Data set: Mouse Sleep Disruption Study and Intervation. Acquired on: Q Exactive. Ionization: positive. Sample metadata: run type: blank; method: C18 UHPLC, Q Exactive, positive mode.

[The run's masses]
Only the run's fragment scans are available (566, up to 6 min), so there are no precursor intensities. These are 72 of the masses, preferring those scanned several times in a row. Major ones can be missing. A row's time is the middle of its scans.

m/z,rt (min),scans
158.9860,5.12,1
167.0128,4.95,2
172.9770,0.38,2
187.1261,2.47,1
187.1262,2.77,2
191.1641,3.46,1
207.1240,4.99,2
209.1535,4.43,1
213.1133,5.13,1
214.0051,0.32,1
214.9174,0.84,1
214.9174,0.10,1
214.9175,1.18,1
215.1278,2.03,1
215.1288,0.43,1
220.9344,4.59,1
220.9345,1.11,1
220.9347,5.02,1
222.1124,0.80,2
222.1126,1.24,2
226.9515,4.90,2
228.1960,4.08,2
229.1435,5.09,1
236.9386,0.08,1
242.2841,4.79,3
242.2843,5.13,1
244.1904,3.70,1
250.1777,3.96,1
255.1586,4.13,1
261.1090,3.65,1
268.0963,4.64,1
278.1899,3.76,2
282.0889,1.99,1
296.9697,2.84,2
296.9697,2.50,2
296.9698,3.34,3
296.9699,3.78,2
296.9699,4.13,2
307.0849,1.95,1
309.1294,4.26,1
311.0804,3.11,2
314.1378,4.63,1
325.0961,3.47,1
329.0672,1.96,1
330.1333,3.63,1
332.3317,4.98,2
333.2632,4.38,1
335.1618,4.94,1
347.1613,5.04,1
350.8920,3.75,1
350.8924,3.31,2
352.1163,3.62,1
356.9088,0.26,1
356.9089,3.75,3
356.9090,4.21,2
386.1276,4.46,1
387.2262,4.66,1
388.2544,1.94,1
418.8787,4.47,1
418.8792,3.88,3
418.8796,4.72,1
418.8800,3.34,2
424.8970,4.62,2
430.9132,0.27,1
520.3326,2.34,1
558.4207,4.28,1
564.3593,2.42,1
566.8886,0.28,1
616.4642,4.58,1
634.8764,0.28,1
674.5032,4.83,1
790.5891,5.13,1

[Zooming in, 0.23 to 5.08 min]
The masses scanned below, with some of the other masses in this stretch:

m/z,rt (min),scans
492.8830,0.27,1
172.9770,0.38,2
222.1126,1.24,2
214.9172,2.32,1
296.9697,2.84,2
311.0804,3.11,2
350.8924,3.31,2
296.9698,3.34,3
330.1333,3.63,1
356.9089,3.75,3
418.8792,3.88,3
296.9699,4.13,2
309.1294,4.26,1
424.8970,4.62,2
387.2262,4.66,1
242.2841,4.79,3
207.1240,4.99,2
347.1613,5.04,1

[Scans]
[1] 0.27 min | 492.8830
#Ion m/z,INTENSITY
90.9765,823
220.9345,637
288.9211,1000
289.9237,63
Reads as inorganic or metal-containing ion. Estimated probability 0.80.

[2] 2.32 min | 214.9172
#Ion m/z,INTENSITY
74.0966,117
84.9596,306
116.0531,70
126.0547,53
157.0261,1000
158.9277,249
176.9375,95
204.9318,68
Reads as inorganic or metal-containing ion. Estimated probability 0.80.

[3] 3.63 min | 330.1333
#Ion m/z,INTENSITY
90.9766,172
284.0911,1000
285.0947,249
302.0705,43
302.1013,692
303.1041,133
Ion formula probably C18H20NO5+. This ion alone may not settle the call. Estimated probability 0.86.
Peak formulas, by exact mass: 302.1013 = C16H16NO5+ (loss of C2H4); 284.0911 = C16H14NO4+ (loss of C2H6O)

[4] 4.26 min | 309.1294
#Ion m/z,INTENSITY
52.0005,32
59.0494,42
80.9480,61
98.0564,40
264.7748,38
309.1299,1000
Ion formula probably C14H22NaO6+. This ion alone may not settle the call.

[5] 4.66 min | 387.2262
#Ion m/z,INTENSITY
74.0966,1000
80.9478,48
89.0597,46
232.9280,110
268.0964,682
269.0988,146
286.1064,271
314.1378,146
Ion C22H31N2O4+, likely [M+H]+ of C22H30N2O4; structure open. Estimated probability 0.88.
Peak formulas, by exact mass: 314.1378 = C18H20NO4+ (loss of C4H11N); 286.1064 = C16H16NO4+ (loss of C6H15N); 74.0966 = C4H12N+

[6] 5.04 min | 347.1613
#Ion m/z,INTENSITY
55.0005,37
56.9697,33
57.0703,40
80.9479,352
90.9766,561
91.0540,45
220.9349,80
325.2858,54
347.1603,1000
Not annotated.

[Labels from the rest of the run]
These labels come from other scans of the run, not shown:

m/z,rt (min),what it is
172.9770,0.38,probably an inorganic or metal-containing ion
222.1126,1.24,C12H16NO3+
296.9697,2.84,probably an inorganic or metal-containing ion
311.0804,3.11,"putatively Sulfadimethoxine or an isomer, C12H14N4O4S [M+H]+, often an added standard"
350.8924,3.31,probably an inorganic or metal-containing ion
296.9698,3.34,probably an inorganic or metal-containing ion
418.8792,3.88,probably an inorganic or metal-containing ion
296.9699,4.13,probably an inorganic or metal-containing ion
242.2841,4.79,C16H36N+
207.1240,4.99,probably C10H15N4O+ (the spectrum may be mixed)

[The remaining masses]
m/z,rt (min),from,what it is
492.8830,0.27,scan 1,probably an inorganic or metal-containing ion
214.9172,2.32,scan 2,probably an inorganic or metal-containing ion
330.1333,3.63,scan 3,tentatively C18H20NO5+
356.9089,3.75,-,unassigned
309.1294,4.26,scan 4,tentatively C14H22NaO6+
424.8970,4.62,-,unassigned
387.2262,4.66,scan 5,probably C22H30N2O4 [M+H]+
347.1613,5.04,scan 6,unassigned